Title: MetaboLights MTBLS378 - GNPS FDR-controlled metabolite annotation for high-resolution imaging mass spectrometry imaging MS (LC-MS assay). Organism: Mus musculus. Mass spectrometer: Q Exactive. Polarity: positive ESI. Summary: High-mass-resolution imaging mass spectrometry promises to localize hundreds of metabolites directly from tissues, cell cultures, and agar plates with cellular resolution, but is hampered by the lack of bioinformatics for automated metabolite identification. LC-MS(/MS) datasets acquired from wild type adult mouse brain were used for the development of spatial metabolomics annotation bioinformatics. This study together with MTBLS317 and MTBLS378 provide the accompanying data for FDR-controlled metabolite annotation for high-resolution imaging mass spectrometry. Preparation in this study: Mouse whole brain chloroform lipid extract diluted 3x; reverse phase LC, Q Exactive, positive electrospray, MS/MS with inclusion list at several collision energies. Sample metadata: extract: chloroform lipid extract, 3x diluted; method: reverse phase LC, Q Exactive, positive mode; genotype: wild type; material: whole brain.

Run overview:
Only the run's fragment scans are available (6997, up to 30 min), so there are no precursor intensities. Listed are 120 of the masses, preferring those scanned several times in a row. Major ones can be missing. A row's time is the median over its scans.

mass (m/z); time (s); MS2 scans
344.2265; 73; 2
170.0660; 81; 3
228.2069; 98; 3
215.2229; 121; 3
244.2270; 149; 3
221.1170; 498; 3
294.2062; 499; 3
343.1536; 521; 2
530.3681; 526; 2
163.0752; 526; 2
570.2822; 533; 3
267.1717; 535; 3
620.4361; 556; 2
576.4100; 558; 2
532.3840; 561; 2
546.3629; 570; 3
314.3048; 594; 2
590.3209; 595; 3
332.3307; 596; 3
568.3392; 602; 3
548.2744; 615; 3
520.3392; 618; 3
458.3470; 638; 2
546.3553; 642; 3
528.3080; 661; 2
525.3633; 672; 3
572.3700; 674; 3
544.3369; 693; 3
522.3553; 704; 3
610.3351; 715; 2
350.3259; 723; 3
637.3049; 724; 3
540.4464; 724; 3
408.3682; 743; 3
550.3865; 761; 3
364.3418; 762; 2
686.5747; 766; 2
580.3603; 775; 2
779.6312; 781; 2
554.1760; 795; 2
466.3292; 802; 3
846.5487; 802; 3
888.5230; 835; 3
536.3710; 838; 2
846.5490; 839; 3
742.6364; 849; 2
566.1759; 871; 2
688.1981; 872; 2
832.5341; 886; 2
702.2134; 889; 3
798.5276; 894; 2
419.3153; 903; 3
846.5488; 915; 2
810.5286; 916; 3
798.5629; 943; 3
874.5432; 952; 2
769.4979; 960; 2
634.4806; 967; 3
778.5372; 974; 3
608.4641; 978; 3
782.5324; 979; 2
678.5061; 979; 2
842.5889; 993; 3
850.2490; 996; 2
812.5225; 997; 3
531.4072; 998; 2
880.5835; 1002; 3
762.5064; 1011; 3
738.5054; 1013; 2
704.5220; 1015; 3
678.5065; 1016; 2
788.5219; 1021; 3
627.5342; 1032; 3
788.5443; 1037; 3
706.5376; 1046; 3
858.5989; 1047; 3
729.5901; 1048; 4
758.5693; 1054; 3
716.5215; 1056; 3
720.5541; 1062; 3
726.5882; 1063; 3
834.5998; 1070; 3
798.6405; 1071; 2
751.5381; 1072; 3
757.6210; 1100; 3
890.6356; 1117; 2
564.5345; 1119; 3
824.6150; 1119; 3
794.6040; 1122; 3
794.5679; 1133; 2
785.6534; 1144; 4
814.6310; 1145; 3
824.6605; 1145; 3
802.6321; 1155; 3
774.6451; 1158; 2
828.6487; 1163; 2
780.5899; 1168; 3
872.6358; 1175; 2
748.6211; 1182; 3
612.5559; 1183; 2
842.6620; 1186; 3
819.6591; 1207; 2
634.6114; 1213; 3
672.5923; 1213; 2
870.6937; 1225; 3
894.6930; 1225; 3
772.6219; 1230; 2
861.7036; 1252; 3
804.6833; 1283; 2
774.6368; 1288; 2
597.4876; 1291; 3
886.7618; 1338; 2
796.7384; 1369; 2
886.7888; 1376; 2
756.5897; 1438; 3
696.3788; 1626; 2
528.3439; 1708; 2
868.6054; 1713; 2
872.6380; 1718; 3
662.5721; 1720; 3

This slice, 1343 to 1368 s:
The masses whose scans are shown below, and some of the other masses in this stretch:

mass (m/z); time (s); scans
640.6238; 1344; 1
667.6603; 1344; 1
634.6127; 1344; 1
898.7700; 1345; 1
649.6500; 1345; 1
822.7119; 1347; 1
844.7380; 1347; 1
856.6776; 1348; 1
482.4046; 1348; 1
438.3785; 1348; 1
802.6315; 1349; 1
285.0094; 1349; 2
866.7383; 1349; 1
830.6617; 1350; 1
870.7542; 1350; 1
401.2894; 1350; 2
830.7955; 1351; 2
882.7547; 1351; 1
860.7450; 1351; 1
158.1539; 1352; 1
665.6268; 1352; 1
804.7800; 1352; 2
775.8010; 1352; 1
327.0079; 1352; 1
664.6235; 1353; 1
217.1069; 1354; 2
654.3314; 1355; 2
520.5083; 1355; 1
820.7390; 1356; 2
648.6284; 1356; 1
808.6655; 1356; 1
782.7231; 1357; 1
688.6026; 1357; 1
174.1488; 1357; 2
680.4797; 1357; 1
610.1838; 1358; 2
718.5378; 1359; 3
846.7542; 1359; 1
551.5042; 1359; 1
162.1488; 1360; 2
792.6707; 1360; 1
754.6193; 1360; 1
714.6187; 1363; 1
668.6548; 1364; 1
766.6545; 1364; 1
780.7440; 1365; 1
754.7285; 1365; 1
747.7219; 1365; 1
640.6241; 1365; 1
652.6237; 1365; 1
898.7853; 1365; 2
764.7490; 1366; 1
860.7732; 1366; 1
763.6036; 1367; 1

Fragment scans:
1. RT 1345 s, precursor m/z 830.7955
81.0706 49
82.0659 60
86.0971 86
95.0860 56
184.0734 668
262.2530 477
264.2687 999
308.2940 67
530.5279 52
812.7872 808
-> Neutral losses: H2O to 812.7872. By mass alone: 95.0860 C7H11+, 86.0971 C5H12N+, 82.0659 C5H8N+. Formula: undetermined. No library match.

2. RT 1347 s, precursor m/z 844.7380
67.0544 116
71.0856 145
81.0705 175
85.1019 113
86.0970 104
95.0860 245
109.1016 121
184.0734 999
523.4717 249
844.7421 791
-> By mass alone: 109.1016 C8H13+, 95.0860 C7H11+, 86.0970 C5H12N+, 85.1019 C6H13+, 81.0705 C6H9+, 71.0856 C5H11+, 67.0544 C5H7+. Formula: undetermined. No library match.

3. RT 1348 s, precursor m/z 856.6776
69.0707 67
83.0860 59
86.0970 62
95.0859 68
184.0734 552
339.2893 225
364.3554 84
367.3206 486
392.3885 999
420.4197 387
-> Composition C49H95NO8P+; not identified further.

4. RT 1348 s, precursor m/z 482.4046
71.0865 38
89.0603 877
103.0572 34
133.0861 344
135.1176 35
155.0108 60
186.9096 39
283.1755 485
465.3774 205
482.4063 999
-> C25H56NO7+; most likely C25H52O7 as [M+NH4]+. No structure assigned. Class: Organooxygen compounds.
Peak formulas, by exact mass: 71.0865: C5H11+; 135.1176: C10H15+; 283.1755: C12H27O7+ (loss of C13H29N); 482.4063: C25H56NO7+ precursor
Candidates for C25H52O7 [M+NH4]+, with the chance of each: CCCCCCCCCCCCCOCCOCCOCCOCCOCCOCCO: 28%; CCCCCCCCCCCC(C)OCCOCCOCCOCCOCCOCCO (in silico): 6%; none of these: 66%

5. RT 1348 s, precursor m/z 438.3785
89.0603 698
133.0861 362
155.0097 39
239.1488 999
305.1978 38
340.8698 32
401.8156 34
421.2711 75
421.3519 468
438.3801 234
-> C23H52NO6+; most likely C23H48O6 as [M+NH4]+. No structure assigned.

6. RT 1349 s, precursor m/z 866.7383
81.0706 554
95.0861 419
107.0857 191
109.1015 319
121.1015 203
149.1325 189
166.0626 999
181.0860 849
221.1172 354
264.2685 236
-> By mass alone: 149.1325 C11H17+, 121.1015 C9H13+, 109.1015 C8H13+, 107.0857 C8H11+, 95.0861 C7H11+, 81.0706 C6H9+. Formula: undetermined. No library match.

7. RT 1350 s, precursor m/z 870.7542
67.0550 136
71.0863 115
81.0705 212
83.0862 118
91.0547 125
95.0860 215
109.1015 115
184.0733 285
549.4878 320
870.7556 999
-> Formula only (level 4): ion C55H100NO6+; adduct uncertain.
Peak formulas, by exact mass: 67.0550: C5H7+; 71.0863: C5H11+; 81.0705: C6H9+; 83.0862: C6H11+; 91.0547: C7H7+; 95.0860: C7H11+; 109.1015: C8H13+; 549.4878: C35H65O4+; 870.7556: C55H100NO6+ precursor

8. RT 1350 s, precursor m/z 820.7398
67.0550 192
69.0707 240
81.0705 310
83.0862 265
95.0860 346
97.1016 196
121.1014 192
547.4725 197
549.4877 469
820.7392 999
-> triacylglycerol; TG 48:2; C51H94O6; [M+NH4]+. Only the total of carbons and double bonds is known.
Peak formulas, by exact mass: 67.0550: C5H7+; 69.0707: C5H9+; 81.0705: C6H9+; 83.0862: C6H11+; 95.0860: C7H11+; 97.1016: C7H13+; 121.1014: C9H13+; 547.4725: C35H63O4+; 549.4877: C35H65O4+; 820.7392: C51H98NO6+ precursor

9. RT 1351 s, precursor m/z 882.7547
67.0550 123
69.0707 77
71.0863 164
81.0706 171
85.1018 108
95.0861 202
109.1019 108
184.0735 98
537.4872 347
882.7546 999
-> Composition C56H100NO6+; not identified further. Class: Glycerolipids.
Peak formulas, by exact mass: 67.0550: C5H7+; 69.0707: C5H9+; 71.0863: C5H11+; 81.0706: C6H9+; 85.1018: C6H13+; 95.0861: C7H11+; 109.1019: C8H13+; 882.7546: C56H100NO6+ precursor

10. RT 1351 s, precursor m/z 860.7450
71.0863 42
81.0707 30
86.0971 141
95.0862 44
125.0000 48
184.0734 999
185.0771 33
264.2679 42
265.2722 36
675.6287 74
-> Level 3: PC O-42:0 | C50H102NO7P | [M+H]+.
Peak formulas, by exact mass: 71.0863: C5H11+; 86.0971: C5H12N+; 95.0862: C7H11+; 125.0000: C2H6O4P+

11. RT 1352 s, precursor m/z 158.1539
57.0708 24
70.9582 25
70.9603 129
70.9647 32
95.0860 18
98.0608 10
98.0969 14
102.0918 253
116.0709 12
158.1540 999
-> Tentative composition C9H20NO+. The call may need more than this one scan.
Peak formulas, by exact mass: 57.0708: C4H9+ (loss of C5H11NO); 95.0860: C7H11+; 98.0969: C6H12N+ (loss of C3H8O); 102.0918: C5H12NO+ (loss of C4H8); 158.1540: C9H20NO+ precursor

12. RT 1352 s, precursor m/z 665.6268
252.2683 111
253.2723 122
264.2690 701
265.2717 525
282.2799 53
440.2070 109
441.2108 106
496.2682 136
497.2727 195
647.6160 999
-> Composition C42H82NO4+; not identified further. The selected precursor is its M+1 isotope peak.

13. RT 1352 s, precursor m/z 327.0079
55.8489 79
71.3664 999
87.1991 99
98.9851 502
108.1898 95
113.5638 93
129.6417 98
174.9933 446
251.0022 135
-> Tentative composition C9H19Cl3O4P+.

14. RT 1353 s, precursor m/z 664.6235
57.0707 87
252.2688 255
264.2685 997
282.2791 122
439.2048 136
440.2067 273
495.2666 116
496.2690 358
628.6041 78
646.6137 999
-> C42H82NO4+; most likely C42H81NO4 as [M+H]+. No structure assigned. Class: Fatty Acyls.
Peak formulas, by exact mass: 57.0707: C4H9+; 252.2688: C17H34N+; 264.2685: C18H34N+; 282.2791: C18H36NO+; 628.6041: C42H78NO2+ (loss of 2 H2O); 646.6137: C42H80NO3+ (loss of H2O)

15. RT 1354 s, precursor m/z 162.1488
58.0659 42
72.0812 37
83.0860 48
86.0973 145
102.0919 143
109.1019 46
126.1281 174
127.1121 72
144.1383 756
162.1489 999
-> Composition C8H20NO2+; not identified further.
Peak formulas, by exact mass: 58.0659: C3H8N+ (loss of C5H12O2); 72.0812: C4H10N+ (loss of C4H10O2); 83.0860: C6H11+; 86.0973: C5H12N+ (loss of C3H8O2); 102.0919: C5H12NO+ (loss of C3H8O); 109.1019: C8H13+ (loss of 2 H2O + NH3); 126.1281: C8H16N+ (loss of 2 H2O); 127.1121: C8H15O+ (loss of H2O + NH3); 144.1383: C8H18NO+ (loss of H2O); 162.1489: C8H20NO2+ precursor

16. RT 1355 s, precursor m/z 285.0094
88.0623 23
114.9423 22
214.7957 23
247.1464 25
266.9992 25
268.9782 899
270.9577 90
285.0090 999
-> Likely inorganic or metal-containing ion.

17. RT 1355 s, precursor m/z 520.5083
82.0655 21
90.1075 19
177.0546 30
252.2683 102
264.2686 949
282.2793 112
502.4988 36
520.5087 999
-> Composition C34H66NO2+; not identified further. Class: Sphingolipids.
Peak formulas, by exact mass: 264.2686: C18H34N+; 282.2793: C18H36NO+; 520.5087: C34H66NO2+ precursor

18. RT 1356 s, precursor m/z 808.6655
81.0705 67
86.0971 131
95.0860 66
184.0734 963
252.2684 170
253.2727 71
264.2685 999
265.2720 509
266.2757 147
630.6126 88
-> Level 3: HexCer 18:1;O2/24:2 | C48H89NO8 | [M+H]+.
Peak formulas, by exact mass: 81.0705: C6H9+; 95.0860: C7H11+; 264.2685: C18H34N+

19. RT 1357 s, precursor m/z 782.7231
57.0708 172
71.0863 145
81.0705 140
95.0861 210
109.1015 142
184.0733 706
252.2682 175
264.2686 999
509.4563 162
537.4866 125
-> By mass alone: 109.1015 C8H13+, 95.0861 C7H11+, 81.0705 C6H9+, 71.0863 C5H11+, 57.0708 C4H9+. Formula: undetermined. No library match.

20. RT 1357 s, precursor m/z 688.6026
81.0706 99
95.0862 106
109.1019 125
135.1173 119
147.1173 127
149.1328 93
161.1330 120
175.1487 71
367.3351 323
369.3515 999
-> cholesteryl ester; CE 20:5; C47H74O2; [M+NH4]+. Double-bond position and branching are not determined.
Peak formulas, by exact mass: 81.0706: C6H9+; 95.0862: C7H11+; 109.1019: C8H13+; 135.1173: C10H15+; 147.1173: C11H15+; 149.1328: C11H17+; 161.1330: C12H17+; 175.1487: C13H19+; 369.3515: C27H45+

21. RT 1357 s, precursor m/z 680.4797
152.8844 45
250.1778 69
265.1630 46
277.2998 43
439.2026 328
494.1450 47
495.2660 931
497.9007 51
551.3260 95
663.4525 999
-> Tentative composition C42H67NO4P+. Another ion of the same compound would help confirm this.

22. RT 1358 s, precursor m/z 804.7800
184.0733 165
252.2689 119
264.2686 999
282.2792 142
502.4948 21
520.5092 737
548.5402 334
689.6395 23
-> C52H102NO4+; most likely C52H101NO4 as [M+H]+. No structure assigned.
Peak formulas, by exact mass: 252.2689: C17H34N+; 264.2686: C18H34N+; 282.2792: C18H36NO+; 520.5092: C34H66NO2+; 548.5402: C36H70NO2+
Candidates for C52H101NO4 [M+H]+, with the chance of each: CCCCCCCCCCCCCC=CC(O)C(COC(=O)CCCCCCCCCCCCCCCCC)NC(=O)CCCCCCCCCCCCCCC: 13%; CCCCCCCCCCCCCC=CC(OC(=O)CCCCCCCCCCCCCCCCC)C(CO)NC(=O)CCCCCCCCCCCCCCC (in silico): 4%; none of these: 83%

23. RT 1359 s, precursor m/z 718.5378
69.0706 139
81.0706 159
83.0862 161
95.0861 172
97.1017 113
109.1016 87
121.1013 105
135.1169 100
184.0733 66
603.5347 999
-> Composition C39H77NO8P+; not identified further.

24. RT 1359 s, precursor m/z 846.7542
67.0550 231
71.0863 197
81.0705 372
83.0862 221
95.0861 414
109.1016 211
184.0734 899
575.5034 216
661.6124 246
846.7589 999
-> Precursor ion composition C53H100NO6+; no structure assigned.
Peak formulas, by exact mass: 67.0550: C5H7+; 71.0863: C5H11+; 81.0705: C6H9+; 83.0862: C6H11+; 95.0861: C7H11+; 109.1016: C8H13+; 575.5034: C37H67O4+; 846.7589: C53H100NO6+ precursor

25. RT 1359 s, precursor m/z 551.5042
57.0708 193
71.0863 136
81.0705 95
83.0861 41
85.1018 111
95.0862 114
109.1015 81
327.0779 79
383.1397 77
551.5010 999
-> By mass alone: 109.1015 C8H13+, 95.0862 C7H11+, 85.1018 C6H13+, 83.0861 C6H11+, 81.0705 C6H9+, 71.0863 C5H11+. Formula: undetermined. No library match.

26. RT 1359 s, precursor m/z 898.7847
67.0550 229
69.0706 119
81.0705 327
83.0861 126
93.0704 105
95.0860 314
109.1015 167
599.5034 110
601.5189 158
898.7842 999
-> triacylglycerol; TG 54:5; C57H100O6; [M+NH4]+.
Peak formulas, by exact mass: 67.0550: C5H7+; 69.0706: C5H9+; 81.0705: C6H9+; 83.0861: C6H11+; 93.0704: C7H9+; 95.0860: C7H11+; 109.1015: C8H13+; 599.5034: C39H67O4+; 898.7842: C57H104NO6+ precursor

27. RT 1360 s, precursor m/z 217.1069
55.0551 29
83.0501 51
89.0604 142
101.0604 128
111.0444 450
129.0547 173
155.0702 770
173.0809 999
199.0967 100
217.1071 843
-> [M+H]+ of C10H16O5; best candidate, uncertain: Lactone G (AA-DEG), O=C1CCCCC(=O)OCCOCCO1.
Peak formulas, by exact mass: 83.0501: C5H7O+ (loss of C5H10O4); 89.0604: C4H9O2+ (loss of C6H8O3); 101.0604: C5H9O2+ (loss of C5H8O3); 111.0444: C6H7O2+ (loss of C4H10O3); 129.0547: C6H9O3+ (loss of C4H8O2); 155.0702: C8H11O3+ (loss of C2H6O2); 173.0809: C8H13O4+ (loss of C2H4O); 199.0967: C10H15O4+ (loss of H2O); 217.1071: C10H17O5+ precursor
Candidates for C10H16O5 [M+H]+, with the chance of each: Lactone G (AA-DEG), O=C1CCCCC(=O)OCCOCCO1: 62%; none of these: 38%

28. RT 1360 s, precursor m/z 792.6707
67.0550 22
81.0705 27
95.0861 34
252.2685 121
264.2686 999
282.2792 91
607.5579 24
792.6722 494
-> Probably HexCer 42:2;O2, C48H91NO8, as [M+H-H2O]+.
Peak formulas, by exact mass: 264.2686: C18H34N+; 282.2792: C18H36NO+; 792.6722: C48H90NO7+ precursor

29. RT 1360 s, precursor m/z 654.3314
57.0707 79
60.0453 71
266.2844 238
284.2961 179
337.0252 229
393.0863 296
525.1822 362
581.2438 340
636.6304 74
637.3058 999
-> Tentative composition C33H54NO8P2+.
Peak formulas, by exact mass: 57.0707: C4H9+; 266.2844: C18H36N+; 284.2961: C18H38NO+; 337.0252: C11H15O8P2+; 393.0863: C15H23O8P2+; 525.1822: C25H35O8P2+ (loss of C8H19N); 581.2438: C29H43O8P2+ (loss of C4H11N); 637.3058: C33H51O8P2+ (loss of NH3)

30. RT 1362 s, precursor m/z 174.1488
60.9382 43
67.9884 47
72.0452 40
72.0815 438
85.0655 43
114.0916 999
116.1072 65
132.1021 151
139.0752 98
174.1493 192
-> C9H20NO2+; most likely C9H19NO2 as [M+H]+. No structure assigned.
Peak formulas, by exact mass: 72.0452: C3H6NO+ (loss of C6H14O); 72.0815: C4H10N+ (loss of C5H10O2); 85.0655: C5H9O+ (loss of C4H11NO); 114.0916: C6H12NO+ (loss of C3H8O); 116.1072: C6H14NO+ (loss of C3H6O); 132.1021: C6H14NO2+ (loss of C3H6); 174.1493: C9H20NO2+ precursor
Candidates for C9H19NO2 [M+H]+, with the chance of each: CC(=O)CC(C)NC(C)(C)CO (in silico): 14%; none of these: 86%

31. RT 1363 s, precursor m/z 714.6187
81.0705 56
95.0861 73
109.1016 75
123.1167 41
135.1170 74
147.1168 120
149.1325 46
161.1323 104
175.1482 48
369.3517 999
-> cholesteryl ester; CE 22:6; C49H76O2; [M+NH4]+.
Peak formulas, by exact mass: 81.0705: C6H9+; 95.0861: C7H11+; 109.1016: C8H13+; 123.1167: C9H15+; 135.1170: C10H15+; 147.1168: C11H15+; 149.1325: C11H17+; 161.1323: C12H17+; 175.1482: C13H19+; 369.3517: C27H45+

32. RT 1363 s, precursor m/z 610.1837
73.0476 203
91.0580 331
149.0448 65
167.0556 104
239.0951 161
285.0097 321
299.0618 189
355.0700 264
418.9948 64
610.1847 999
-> Likely siloxane background ion.

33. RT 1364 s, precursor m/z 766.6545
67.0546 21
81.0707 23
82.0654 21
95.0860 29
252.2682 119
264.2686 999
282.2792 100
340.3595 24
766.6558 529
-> C46H88NO7+; most likely C46H89NO8 as [M+H-H2O]+. No structure assigned.
Peak formulas, by exact mass: 264.2686: C18H34N+; 282.2792: C18H36NO+; 766.6558: C46H88NO7+ precursor

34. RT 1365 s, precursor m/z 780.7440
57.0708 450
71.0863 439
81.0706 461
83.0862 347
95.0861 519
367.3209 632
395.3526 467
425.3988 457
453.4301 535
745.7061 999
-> Composition C49H98NO5+; not identified further. Class: Glycerolipids.
Peak formulas, by exact mass: 57.0708: C4H9+; 71.0863: C5H11+; 81.0706: C6H9+; 83.0862: C6H11+; 95.0861: C7H11+; 367.3209: C23H43O3+; 395.3526: C25H47O3+; 425.3988: C27H53O3+

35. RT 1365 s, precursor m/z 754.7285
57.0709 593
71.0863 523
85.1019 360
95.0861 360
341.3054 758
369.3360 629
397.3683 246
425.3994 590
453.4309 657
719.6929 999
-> Lipid: DG 44:0 (C47H92O5, [M+NH4]+). Only the total of carbons and double bonds is known.
Peak formulas, by exact mass: 57.0709: C4H9+; 71.0863: C5H11+; 85.1019: C6H13+; 95.0861: C7H11+; 341.3054: C21H41O3+; 397.3683: C25H49O3+; 425.3994: C27H53O3+; 453.4309: C29H57O3+; 719.6929: C47H91O4+ (loss of H2O + NH3)

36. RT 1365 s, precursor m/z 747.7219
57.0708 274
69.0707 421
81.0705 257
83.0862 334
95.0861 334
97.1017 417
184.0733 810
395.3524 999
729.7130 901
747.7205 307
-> Neutral losses: H2O to 729.7130. By mass alone: 97.1017 C7H13+, 95.0861 C7H11+, 83.0862 C6H11+, 81.0705 C6H9+, 69.0707 C5H9+, 57.0708 C4H9+. Formula: undetermined. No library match.

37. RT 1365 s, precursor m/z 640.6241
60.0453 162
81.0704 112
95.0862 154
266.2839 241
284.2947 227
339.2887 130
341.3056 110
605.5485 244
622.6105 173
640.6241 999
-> Composition C40H82NO4+; not identified further. Class: Sphingolipids.
Peak formulas, by exact mass: 60.0453: C2H6NO+; 81.0704: C6H9+; 95.0862: C7H11+; 284.2947: C18H38NO+; 341.3056: C21H41O3+; 640.6241: C40H82NO4+ precursor

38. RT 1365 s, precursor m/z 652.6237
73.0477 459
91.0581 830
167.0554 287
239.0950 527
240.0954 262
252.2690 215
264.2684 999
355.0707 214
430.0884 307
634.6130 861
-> Composition C41H82NO4+; not identified further.

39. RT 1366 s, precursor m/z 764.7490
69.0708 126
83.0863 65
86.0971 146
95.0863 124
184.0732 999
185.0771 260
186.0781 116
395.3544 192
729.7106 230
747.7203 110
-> By mass alone: 95.0863 C7H11+, 86.0971 C5H12N+, 83.0863 C6H11+. Formula: undetermined. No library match.

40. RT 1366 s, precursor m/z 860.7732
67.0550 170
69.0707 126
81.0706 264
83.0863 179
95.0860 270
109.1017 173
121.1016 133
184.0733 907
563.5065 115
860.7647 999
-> By mass alone: 121.1016 C9H13+, 109.1017 C8H13+, 95.0860 C7H11+, 83.0863 C6H11+, 81.0706 C6H9+, 69.0707 C5H9+, 67.0550 C5H7+. Formula: undetermined. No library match.

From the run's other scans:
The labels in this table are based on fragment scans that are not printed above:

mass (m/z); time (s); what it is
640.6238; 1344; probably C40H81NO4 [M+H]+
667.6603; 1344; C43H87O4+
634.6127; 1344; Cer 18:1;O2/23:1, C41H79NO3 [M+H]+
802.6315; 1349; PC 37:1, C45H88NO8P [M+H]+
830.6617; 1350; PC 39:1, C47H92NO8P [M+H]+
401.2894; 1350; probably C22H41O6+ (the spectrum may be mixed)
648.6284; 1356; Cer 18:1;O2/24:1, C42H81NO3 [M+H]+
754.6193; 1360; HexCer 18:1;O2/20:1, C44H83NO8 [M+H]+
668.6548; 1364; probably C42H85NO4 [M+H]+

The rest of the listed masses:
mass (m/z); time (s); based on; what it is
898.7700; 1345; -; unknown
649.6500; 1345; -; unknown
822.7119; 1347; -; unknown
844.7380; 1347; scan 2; unknown
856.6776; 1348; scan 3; probably C49H95NO8P+
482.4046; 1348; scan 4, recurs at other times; probably C25H52O7 [M+NH4]+ (perhaps background, or a peak's tail)
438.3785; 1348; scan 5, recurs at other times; probably C23H48O6 [M+NH4]+ (perhaps background, or a peak's tail)
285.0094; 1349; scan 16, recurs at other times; probably an inorganic or metal-containing ion (perhaps background, or a peak's tail)
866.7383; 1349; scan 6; unknown
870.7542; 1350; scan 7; C55H100NO6+
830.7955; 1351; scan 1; unknown
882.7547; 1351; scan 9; C56H100NO6+
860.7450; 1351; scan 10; PC O-42:0, C50H102NO7P [M+H]+
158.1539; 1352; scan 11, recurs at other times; tentatively C9H20NO+ (perhaps background, or a peak's tail)
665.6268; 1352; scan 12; perhaps an isotope peak of C42H82NO4+
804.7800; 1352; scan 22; probably C52H101NO4 [M+H]+
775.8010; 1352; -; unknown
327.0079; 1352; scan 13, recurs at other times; tentatively C9H19Cl3O4P+ (perhaps background, or a peak's tail)
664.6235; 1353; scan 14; probably C42H81NO4 [M+H]+
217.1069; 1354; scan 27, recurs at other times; tentatively Lactone G (AA-DEG), C10H16O5 [M+H]+, usually a lab contaminant (perhaps background, or a peak's tail)
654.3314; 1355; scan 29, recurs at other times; tentatively C33H54NO8P2+ (perhaps background, or a peak's tail)
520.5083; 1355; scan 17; C34H66NO2+
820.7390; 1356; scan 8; TG 48:2, C51H94O6 [M+NH4]+
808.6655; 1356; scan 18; HexCer 18:1;O2/24:2, C48H89NO8 [M+H]+
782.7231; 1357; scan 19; unknown
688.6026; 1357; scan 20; CE 20:5, C47H74O2 [M+NH4]+
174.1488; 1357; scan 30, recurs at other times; probably C9H19NO2 [M+H]+ (perhaps background, or a peak's tail)
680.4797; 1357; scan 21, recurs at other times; tentatively C42H67NO4P+ (perhaps background, or a peak's tail)
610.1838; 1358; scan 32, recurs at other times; probably a siloxane background ion (perhaps background, or a peak's tail)
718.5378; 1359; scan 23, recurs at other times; probably C39H77NO8P+ (perhaps background, or a peak's tail)
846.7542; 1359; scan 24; C53H100NO6+
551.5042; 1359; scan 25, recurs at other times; unknown (perhaps background, or a peak's tail)
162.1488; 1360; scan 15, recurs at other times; C8H20NO2+ (perhaps background, or a peak's tail)
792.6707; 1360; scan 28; likely HexCer 42:2;O2, C48H91NO8 [M+H-H2O]+
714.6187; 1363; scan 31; CE 22:6, C49H76O2 [M+NH4]+
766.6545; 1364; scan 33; probably C46H89NO8 [M+H-H2O]+
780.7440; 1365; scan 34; C49H98NO5+
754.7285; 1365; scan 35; DG 44:0, C47H92O5 [M+NH4]+
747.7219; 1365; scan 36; unknown
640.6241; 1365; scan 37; C40H82NO4+
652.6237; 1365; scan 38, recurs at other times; probably C41H82NO4+ (perhaps background, or a peak's tail)
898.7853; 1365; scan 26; TG 54:5, C57H100O6 [M+NH4]+
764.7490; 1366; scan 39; unknown
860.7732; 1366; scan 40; unknown
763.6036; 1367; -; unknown